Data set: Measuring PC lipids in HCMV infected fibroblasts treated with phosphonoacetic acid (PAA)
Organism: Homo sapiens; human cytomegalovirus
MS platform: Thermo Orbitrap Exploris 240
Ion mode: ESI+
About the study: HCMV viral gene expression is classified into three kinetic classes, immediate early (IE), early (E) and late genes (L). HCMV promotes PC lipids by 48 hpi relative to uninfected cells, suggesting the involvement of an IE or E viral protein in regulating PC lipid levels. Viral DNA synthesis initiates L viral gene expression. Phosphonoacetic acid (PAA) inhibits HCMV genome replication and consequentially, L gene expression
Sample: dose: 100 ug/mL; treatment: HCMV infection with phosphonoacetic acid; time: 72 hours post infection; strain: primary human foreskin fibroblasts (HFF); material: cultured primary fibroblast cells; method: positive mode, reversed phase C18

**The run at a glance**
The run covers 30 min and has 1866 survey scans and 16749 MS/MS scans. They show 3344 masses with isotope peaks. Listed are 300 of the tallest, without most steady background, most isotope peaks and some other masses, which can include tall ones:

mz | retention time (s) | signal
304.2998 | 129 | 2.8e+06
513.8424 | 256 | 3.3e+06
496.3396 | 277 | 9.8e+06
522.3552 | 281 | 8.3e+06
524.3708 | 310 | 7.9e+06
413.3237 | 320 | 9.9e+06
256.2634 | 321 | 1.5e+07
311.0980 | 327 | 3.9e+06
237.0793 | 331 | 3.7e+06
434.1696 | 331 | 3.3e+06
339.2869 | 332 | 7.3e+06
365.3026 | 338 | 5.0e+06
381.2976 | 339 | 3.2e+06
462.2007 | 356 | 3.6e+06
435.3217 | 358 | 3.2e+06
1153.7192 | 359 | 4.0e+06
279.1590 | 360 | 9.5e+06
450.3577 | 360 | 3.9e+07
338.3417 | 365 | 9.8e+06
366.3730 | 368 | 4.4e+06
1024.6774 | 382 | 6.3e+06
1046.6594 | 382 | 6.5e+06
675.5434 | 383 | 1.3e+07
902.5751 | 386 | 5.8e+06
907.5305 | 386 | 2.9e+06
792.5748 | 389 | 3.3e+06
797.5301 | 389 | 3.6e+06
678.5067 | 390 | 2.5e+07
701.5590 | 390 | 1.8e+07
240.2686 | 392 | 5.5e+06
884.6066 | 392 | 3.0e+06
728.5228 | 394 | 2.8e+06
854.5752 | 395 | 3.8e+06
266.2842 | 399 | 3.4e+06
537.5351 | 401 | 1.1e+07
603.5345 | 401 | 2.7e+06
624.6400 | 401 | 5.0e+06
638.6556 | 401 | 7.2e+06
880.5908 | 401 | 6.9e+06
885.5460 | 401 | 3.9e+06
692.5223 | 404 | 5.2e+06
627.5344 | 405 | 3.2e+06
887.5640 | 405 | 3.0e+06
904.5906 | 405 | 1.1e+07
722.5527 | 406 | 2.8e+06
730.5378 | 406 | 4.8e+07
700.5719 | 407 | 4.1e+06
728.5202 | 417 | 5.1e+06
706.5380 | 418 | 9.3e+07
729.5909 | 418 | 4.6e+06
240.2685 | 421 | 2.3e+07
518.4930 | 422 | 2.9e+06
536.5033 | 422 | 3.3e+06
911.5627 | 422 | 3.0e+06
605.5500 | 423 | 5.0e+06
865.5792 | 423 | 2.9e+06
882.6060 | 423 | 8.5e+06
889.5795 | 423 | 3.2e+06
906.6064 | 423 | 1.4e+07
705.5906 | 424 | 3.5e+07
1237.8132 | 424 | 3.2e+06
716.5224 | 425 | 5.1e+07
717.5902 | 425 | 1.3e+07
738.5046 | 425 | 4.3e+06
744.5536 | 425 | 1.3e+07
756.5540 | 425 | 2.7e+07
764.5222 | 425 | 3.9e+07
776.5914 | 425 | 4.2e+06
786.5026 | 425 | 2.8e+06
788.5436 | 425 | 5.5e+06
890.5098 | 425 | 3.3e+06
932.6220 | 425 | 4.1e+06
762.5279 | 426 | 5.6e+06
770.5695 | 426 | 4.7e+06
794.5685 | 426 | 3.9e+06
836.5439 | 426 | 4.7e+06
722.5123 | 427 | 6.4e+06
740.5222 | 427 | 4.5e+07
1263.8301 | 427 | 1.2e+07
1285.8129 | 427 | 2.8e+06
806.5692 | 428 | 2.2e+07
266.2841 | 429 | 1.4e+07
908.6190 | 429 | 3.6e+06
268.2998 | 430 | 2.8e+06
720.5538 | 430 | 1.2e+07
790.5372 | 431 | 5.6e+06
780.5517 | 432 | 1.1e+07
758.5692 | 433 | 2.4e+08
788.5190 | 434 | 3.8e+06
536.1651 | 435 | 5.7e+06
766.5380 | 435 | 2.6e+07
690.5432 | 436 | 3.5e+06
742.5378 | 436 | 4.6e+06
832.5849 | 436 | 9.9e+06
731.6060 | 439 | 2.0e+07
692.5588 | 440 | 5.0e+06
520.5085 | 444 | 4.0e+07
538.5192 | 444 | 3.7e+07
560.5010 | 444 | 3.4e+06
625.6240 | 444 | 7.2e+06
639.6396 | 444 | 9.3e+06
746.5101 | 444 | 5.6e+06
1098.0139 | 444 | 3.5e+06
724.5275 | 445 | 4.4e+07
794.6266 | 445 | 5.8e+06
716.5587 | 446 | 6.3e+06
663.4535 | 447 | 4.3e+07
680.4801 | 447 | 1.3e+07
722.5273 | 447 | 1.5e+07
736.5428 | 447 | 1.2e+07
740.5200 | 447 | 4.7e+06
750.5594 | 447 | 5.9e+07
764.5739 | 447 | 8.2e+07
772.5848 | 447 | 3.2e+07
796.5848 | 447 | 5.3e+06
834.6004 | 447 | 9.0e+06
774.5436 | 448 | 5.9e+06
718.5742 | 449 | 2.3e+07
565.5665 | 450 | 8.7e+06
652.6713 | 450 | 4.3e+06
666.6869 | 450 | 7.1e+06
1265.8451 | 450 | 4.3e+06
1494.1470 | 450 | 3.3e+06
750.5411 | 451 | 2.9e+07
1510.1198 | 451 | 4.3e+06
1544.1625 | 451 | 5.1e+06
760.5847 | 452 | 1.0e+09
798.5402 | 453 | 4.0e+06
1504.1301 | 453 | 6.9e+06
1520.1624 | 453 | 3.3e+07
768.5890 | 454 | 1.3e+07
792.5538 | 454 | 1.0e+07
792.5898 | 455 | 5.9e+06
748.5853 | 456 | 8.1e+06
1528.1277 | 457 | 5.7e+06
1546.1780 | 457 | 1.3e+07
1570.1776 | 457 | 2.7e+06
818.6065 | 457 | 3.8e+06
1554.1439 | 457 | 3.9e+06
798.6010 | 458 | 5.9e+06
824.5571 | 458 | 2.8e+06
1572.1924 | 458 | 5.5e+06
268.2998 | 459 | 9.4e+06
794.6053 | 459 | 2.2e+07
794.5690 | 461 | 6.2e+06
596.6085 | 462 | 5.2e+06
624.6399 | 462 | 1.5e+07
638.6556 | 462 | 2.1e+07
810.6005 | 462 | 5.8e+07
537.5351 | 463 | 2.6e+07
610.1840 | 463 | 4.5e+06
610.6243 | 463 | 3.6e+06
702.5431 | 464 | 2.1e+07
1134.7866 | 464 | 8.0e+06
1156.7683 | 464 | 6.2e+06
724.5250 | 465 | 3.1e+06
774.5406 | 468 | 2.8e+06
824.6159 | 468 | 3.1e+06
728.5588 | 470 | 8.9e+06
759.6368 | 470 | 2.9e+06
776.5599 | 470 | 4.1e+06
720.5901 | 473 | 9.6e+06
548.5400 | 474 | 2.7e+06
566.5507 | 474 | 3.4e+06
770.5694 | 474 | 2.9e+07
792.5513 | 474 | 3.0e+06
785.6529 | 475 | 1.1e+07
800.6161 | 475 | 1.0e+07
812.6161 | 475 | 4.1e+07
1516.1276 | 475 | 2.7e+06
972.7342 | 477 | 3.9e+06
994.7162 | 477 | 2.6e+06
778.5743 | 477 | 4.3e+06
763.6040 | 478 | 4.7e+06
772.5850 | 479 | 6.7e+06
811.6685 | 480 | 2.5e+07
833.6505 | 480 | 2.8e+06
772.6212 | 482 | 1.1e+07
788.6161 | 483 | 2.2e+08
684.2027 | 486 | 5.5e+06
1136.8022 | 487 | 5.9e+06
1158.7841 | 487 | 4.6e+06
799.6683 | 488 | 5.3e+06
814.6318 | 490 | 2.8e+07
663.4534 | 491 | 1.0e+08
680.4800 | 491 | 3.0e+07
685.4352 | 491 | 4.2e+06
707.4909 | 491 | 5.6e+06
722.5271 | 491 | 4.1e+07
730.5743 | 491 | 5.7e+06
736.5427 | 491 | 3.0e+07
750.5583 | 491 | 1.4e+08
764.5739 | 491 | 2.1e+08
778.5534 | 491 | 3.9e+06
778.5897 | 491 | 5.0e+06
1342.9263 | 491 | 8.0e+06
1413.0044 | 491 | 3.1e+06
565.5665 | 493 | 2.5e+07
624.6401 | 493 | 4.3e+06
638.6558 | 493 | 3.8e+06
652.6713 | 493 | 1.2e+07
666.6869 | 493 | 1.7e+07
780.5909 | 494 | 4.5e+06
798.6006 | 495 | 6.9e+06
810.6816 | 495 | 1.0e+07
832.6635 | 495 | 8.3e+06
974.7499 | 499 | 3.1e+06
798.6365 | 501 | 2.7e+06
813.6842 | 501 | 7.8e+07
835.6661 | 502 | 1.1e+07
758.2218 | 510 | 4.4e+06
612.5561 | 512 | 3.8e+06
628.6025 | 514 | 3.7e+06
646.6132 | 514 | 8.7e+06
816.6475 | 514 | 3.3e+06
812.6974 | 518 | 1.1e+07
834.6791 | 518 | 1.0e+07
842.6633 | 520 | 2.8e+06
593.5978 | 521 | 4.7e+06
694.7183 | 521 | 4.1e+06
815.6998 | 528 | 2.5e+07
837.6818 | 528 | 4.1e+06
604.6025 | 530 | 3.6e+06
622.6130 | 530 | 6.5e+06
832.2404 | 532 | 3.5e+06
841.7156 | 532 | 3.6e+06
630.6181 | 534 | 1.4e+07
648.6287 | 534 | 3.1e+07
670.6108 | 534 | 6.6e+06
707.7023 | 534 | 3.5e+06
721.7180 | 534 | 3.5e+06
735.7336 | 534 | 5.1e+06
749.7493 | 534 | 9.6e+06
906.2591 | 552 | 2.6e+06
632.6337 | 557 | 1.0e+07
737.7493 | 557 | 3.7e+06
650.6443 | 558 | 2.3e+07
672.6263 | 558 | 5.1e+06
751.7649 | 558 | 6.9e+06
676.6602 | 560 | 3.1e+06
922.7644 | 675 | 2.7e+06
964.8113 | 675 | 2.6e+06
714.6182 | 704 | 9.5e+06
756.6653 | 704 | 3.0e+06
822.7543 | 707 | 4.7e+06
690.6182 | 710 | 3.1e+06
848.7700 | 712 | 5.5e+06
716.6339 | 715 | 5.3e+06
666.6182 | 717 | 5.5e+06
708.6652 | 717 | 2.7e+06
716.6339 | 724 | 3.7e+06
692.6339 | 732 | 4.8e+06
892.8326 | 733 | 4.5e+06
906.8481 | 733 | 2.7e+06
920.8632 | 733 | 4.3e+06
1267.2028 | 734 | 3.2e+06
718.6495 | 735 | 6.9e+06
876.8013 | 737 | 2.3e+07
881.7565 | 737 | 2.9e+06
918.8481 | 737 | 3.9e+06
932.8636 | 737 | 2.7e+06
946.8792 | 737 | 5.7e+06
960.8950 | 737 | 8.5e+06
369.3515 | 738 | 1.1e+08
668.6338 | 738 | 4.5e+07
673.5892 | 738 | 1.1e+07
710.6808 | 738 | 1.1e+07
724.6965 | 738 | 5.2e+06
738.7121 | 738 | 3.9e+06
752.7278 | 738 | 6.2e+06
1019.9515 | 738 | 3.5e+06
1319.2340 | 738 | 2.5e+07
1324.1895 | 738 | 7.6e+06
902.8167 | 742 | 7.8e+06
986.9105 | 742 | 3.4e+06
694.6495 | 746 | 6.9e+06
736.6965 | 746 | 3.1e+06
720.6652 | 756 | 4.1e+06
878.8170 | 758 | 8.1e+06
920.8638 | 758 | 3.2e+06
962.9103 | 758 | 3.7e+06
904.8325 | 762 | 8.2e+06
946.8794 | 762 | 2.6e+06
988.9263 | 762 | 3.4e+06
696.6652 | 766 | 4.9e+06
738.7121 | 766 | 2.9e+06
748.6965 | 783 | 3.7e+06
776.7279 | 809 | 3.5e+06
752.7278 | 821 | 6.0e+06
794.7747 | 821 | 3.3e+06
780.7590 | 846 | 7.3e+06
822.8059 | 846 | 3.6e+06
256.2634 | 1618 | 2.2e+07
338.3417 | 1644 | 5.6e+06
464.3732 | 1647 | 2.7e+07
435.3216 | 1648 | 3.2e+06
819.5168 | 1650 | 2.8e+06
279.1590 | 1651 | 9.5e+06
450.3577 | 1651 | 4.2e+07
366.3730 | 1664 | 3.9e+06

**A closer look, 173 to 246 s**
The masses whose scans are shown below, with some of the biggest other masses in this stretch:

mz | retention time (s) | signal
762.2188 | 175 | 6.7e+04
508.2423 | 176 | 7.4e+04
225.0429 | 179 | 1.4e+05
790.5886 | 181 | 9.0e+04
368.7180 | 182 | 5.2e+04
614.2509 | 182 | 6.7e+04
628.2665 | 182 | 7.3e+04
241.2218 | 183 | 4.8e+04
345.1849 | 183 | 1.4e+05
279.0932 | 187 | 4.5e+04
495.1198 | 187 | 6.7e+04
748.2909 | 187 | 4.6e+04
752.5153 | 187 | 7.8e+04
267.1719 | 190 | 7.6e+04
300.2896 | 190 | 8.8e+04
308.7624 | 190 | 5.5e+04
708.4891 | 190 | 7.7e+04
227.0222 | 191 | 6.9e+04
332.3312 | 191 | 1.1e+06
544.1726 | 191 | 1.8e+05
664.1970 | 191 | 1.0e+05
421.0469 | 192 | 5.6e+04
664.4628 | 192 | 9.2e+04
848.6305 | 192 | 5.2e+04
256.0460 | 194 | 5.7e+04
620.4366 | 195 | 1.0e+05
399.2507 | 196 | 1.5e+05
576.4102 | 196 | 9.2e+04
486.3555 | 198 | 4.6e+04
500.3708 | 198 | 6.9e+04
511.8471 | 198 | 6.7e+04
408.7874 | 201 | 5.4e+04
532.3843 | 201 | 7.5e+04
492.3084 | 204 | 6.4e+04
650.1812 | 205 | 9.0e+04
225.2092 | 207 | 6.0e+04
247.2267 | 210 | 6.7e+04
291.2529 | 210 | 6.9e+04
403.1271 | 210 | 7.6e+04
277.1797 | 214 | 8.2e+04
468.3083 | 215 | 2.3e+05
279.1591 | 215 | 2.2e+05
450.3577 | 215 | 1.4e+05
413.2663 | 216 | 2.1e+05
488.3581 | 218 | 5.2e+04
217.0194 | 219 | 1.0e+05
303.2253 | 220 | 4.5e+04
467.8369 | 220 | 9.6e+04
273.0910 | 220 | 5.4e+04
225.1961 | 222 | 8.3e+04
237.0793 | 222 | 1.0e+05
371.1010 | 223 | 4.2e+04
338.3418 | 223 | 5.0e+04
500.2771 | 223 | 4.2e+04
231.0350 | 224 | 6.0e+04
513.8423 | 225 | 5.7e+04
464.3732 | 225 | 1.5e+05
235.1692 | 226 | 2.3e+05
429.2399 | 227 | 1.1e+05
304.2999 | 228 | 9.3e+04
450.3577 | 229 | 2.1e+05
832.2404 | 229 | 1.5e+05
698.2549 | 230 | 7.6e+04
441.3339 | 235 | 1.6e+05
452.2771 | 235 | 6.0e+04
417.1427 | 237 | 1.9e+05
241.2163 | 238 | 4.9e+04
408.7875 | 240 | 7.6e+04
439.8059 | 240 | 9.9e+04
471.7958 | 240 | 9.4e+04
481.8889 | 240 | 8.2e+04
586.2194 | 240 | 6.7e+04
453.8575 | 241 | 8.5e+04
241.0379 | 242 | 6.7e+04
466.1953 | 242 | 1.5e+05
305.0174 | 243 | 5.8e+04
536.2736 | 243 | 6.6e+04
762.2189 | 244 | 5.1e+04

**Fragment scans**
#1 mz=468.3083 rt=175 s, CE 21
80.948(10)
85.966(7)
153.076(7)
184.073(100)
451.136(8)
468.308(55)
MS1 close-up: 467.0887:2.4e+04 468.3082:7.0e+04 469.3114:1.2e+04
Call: Composition C22H47NO7P+; not identified further. Likely class: Glycerophospholipids.
Peaks:
  184.073 C5H15NO4P+
  468.308 precursor

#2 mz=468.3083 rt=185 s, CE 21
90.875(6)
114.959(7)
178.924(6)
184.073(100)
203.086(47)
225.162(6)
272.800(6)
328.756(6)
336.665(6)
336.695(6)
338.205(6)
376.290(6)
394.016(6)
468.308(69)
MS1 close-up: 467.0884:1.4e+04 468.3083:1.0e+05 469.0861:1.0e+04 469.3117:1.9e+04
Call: Composition C22H47NO7P+; not identified further. Likely class: Glycerophospholipids.
Peaks:
  114.959 C3O3P+
  184.073 C5H15NO4P+
  225.162 C10H26O3P+
  468.308 precursor

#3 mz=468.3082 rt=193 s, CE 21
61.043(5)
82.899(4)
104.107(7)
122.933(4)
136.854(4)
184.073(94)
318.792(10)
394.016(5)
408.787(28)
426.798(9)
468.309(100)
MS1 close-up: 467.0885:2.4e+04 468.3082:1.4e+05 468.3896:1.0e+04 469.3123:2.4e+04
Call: [M+H]+ of LPC 14:0, C22H46NO7P (rule-based lipid annotation).
Peaks:
  104.107 C5H14NO+
  184.073 C5H15NO4P+
  468.309 precursor

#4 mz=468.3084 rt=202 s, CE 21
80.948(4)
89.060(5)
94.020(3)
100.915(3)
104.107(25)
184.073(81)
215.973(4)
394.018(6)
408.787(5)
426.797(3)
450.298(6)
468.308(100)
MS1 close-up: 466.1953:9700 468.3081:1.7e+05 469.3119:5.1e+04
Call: Lipid: LPC 14:0 (C22H46NO7P, [M+H]+).
Peaks:
  89.060 C4H9O2+
  104.107 C5H14NO+
  184.073 C5H15NO4P+
  450.298 C22H45NO6P+ (loss of H2O)
  468.308 precursor

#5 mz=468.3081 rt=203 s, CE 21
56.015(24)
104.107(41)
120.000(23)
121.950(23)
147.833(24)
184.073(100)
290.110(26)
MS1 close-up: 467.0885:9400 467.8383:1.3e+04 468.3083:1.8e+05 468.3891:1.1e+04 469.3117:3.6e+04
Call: LPC 14:0, C22H46NO7P, [M+H]+; lysophosphatidylcholine by its class-specific fragments.
Peaks:
  104.107 C5H14NO+
  184.073 C5H15NO4P+

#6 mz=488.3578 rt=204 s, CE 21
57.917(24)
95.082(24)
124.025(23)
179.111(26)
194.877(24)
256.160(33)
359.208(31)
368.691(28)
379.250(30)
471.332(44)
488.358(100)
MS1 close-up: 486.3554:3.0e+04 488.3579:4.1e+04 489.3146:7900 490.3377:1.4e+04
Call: Best ion formula, uncertain: C26H50NO7+. A better scan would help confirm this.

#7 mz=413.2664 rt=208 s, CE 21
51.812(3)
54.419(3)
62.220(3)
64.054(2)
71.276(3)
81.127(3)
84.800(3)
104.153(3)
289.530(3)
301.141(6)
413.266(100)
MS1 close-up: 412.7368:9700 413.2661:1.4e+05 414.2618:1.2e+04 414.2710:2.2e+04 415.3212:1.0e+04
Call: Best ion formula, uncertain: C24H38NaO4+. A better scan would help confirm this.

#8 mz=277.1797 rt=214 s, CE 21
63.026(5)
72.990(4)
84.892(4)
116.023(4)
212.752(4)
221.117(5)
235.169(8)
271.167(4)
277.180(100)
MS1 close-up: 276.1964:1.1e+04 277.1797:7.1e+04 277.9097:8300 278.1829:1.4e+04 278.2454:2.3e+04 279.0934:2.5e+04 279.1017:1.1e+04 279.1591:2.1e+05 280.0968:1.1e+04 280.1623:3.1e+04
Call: Best ion formula, uncertain: C17H25O3+.

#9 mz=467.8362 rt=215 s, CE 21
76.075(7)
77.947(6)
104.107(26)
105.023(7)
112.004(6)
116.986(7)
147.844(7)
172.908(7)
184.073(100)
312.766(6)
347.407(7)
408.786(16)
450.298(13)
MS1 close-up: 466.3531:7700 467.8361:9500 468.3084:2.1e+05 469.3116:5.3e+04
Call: Reads as inorganic or metal-containing ion. A better scan would help confirm this. The spectrum may be mixed.

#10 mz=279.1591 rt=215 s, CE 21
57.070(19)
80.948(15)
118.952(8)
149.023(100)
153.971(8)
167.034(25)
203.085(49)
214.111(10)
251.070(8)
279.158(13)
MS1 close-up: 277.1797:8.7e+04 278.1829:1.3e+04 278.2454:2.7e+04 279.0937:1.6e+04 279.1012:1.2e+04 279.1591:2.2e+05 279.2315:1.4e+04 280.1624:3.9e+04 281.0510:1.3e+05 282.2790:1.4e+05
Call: C16H23O4+; most likely C16H22O4 as [M+H]+. No structure assigned. Likely class: Benzene and substituted derivatives. A better scan would help confirm this.
Possible structures for C16H22O4 [M+H]+ (probability):
  Diisobutyl phthalate, CC(C)COC(=O)c1ccccc1C(=O)OCC(C)C, p=24%
  O=C1CCC2(CC1)OOC1(O2)C2CC3CC(C2)CC1C3, p=3%
  Octyl hydrogen phthalate, CCCCCCCCOC(=O)c1ccccc1C(=O)O, p=3%
  other, p=70%
Peaks:
  57.070 C4H9+
  149.023 C8H5O3+
  167.034 C8H7O4+
  279.158 precursor

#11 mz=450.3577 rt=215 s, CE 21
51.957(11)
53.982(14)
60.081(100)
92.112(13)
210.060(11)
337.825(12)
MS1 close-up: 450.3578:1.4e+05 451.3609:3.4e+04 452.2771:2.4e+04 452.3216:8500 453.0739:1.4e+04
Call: Best ion formula, uncertain: C27H48NO4+.
Peaks:
  60.081 C3H10N+

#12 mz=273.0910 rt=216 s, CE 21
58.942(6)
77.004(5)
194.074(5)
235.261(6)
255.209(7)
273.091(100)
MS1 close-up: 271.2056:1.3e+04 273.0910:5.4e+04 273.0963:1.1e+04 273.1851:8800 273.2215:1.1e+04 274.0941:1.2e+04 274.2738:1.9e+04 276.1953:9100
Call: Best ion formula, uncertain: C19H13O2+. A better scan would help confirm this.

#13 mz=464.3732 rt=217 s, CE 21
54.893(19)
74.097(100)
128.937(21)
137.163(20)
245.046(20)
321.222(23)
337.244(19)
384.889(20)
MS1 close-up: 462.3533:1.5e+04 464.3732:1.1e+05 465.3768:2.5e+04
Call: Best ion formula, uncertain: C28H50NO4+. A better scan would help confirm this.

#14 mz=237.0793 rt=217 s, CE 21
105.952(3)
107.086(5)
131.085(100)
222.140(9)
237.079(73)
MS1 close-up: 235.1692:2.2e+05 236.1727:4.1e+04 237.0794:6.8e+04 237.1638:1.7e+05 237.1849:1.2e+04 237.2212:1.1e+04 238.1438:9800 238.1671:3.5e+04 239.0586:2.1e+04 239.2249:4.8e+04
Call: Candidate ion formulas, none certain: C12H14ClN2O+ 0.21. The spectrum may be mixed.

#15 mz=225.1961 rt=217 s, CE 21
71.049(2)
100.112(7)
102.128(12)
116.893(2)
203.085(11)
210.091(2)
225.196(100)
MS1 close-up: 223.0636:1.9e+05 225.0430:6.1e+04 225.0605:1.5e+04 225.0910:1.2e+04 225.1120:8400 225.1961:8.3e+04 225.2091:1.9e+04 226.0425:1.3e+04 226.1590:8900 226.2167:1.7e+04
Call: Best ion formula, uncertain: C13H25N2O+. The spectrum may be mixed.
Possible structures for C13H24N2O [M+H]+ (probability):
  Dicyclohexylurea, O=C(NC1CCCCC1)NC1CCCCC1, p=20%
  other, p=80%
Peaks:
  71.049 C4H7O+
  100.112 C6H14N+
  102.128 C6H16N+
  225.196 precursor

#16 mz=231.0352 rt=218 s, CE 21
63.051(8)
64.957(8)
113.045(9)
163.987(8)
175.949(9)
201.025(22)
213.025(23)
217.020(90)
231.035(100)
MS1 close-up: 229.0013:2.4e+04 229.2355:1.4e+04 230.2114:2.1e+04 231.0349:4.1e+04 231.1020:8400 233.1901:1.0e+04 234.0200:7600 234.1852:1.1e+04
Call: Reads as metal adduct ion.

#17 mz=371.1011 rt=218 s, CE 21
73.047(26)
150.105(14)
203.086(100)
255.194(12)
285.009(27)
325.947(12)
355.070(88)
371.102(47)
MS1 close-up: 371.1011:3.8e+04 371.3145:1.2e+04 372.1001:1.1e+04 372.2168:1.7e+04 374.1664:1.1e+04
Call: Reads as siloxane background ion.

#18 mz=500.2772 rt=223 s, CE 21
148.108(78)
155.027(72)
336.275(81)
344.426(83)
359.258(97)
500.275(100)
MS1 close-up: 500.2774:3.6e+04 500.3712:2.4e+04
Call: Fragments are those of a lysophosphatidylethanolamine. Mass fits LPE 20:5, C25H42NO7P, as [M+H]+. The chain is known only by its carbons and double bonds.
Peaks:
  359.258 C23H35O3+
  500.275 precursor

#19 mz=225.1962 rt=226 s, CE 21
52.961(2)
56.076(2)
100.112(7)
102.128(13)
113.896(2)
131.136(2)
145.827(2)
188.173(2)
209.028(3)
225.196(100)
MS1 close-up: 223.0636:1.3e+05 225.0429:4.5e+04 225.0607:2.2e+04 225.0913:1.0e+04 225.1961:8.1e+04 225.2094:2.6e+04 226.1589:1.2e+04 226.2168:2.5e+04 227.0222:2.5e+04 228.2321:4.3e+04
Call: Composition C13H25N2O+; not identified further. A better scan would help confirm this. The spectrum may be mixed.
Possible structures for C13H24N2O [M+H]+ (probability):
  Dicyclohexylurea, O=C(NC1CCCCC1)NC1CCCCC1, p=29%
  other, p=71%
Peaks:
  100.112 C6H14N+
  102.128 C6H16N+
  225.196 precursor

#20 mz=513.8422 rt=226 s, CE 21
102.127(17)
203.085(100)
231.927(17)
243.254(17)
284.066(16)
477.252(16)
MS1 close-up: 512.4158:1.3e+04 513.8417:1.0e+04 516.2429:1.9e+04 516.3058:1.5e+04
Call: Reads as inorganic or metal-containing ion. A better scan would help confirm this.

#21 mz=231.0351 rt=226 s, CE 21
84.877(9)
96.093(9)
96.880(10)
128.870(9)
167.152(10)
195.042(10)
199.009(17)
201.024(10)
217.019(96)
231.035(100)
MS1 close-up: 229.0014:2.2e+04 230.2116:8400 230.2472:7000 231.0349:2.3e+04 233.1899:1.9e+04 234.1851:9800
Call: Reads as metal adduct ion.

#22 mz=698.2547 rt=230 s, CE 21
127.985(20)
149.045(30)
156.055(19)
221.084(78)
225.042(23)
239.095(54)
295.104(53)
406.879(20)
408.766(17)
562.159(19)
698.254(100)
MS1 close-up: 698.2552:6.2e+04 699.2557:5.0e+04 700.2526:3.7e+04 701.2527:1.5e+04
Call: Reads as siloxane background ion.

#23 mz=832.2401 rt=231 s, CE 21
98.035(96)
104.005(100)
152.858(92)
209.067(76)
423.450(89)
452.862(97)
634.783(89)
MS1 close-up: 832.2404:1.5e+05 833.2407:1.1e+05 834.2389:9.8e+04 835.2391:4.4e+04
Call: Reads as siloxane background ion. A better scan would help confirm this.

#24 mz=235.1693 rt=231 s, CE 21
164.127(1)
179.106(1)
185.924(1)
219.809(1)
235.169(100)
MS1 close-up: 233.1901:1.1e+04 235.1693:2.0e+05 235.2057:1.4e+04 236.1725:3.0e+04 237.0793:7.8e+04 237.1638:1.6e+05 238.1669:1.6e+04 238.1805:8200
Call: Composition C15H23O2+; not identified further. A better scan would help confirm this.

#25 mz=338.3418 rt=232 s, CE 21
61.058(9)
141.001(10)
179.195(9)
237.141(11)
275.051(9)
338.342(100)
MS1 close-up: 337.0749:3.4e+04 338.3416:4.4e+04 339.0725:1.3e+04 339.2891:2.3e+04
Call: Best ion formula, uncertain: C22H44NO+. A better scan would help confirm this.

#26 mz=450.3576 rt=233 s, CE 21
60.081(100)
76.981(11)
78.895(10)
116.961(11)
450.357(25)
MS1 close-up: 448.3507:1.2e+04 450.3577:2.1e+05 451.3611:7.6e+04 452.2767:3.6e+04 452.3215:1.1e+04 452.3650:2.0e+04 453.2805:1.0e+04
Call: Best ion formula, uncertain: C27H48NO4+. A better scan would help confirm this.
Peaks:
  60.081 C3H10N+
  450.357 precursor

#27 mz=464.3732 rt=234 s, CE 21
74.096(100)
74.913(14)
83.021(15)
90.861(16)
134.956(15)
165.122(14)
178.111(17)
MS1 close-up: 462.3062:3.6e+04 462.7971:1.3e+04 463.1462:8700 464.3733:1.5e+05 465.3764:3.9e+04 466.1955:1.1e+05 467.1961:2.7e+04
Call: Best ion formula, uncertain: C28H50NO4+. A better scan would help confirm this.
Peaks:
  74.096 C4H12N+

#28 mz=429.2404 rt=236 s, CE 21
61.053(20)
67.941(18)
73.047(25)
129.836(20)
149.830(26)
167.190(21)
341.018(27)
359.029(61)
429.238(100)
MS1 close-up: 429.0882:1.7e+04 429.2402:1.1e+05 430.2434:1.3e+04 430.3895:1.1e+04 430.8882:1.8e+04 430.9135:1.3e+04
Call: Reads as siloxane background ion. A better scan would help confirm this.

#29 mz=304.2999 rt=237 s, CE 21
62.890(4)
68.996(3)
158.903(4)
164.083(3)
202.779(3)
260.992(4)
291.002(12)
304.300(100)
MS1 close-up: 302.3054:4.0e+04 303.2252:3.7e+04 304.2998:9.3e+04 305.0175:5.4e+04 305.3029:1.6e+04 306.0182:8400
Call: Composition C21H38N+; not identified further. A better scan would help confirm this.

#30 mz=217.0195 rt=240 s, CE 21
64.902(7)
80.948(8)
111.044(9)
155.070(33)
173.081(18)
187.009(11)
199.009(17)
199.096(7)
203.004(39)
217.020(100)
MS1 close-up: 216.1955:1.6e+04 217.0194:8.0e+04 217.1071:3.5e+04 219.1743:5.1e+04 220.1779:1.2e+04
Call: Mass differences fit H2O to 199.009, CH2O to 187.009.

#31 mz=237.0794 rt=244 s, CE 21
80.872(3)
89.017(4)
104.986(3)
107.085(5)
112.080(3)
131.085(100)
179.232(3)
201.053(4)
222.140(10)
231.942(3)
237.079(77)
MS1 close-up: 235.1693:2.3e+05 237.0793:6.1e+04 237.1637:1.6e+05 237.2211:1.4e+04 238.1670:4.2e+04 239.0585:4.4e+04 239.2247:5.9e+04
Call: Candidate ion formulas, none certain: C12H14ClN2O+ 0.17. The spectrum may be mixed.

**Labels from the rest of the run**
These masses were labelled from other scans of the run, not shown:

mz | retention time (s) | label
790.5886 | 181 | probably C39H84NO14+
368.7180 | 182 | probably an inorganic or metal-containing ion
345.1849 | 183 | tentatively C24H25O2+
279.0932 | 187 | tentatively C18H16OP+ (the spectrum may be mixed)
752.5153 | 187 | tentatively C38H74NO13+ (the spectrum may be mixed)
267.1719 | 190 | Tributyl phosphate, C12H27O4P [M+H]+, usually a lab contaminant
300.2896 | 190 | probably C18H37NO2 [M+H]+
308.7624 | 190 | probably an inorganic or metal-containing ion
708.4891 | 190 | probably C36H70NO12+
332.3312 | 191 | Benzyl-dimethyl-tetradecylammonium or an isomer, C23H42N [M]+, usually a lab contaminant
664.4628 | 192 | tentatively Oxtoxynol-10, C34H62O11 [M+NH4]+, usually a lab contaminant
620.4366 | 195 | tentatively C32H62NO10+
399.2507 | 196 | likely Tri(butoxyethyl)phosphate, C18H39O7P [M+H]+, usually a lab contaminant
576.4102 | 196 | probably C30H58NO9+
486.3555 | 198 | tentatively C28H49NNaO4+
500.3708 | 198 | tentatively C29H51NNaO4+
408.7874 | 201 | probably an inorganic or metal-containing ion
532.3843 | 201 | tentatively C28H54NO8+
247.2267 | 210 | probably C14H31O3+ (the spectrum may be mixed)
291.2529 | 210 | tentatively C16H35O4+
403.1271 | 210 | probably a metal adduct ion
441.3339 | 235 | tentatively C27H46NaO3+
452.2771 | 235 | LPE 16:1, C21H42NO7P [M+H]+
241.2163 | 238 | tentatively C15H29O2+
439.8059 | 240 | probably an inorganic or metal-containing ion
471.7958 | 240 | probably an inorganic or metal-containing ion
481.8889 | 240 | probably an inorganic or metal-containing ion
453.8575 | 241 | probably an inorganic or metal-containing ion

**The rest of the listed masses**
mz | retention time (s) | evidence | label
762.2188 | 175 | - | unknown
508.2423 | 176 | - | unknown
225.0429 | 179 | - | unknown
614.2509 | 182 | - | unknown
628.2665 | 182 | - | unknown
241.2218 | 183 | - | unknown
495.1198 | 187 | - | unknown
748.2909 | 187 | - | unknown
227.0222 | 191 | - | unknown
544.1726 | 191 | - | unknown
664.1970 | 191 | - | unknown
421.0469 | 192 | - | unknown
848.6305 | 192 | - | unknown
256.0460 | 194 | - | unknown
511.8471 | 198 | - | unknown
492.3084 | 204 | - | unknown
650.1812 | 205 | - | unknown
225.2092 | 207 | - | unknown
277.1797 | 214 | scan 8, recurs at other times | tentatively C17H25O3+ (perhaps background, or a peak's tail)
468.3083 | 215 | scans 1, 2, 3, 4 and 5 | LPC 14:0, C22H46NO7P [M+H]+
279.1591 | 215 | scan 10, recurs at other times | probably C16H22O4 [M+H]+ (perhaps background, or a peak's tail)
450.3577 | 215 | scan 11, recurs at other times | tentatively C27H48NO4+ (perhaps background, or a peak's tail)
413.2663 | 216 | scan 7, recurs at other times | tentatively C24H38NaO4+ (perhaps background, or a peak's tail)
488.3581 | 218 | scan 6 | tentatively C26H50NO7+
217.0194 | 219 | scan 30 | unknown
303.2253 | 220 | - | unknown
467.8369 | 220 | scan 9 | probably an inorganic or metal-containing ion
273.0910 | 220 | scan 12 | tentatively C19H13O2+
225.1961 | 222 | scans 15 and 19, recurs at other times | tentatively C13H25N2O+ (the spectrum may be mixed) (perhaps background, or a peak's tail)
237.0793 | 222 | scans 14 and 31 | unknown
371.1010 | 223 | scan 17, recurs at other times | probably a siloxane background ion (perhaps background, or a peak's tail)
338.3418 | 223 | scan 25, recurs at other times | tentatively C22H44NO+ (perhaps background, or a peak's tail)
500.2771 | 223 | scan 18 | LPE 20:5, C25H42NO7P [M+H]+
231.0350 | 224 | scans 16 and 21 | probably a metal adduct ion
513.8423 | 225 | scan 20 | probably an inorganic or metal-containing ion
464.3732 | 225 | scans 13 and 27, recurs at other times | tentatively C28H50NO4+ (perhaps background, or a peak's tail)
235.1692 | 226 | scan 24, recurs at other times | probably C15H23O2+ (perhaps background, or a peak's tail)
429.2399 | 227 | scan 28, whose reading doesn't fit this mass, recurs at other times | unknown (perhaps background, or a peak's tail)
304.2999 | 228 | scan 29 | probably C21H38N+
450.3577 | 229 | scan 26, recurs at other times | tentatively C27H48NO4+ (perhaps background, or a peak's tail)
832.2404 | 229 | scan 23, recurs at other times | probably a siloxane background ion (perhaps background, or a peak's tail)
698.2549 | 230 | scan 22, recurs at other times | probably a siloxane background ion (perhaps background, or a peak's tail)
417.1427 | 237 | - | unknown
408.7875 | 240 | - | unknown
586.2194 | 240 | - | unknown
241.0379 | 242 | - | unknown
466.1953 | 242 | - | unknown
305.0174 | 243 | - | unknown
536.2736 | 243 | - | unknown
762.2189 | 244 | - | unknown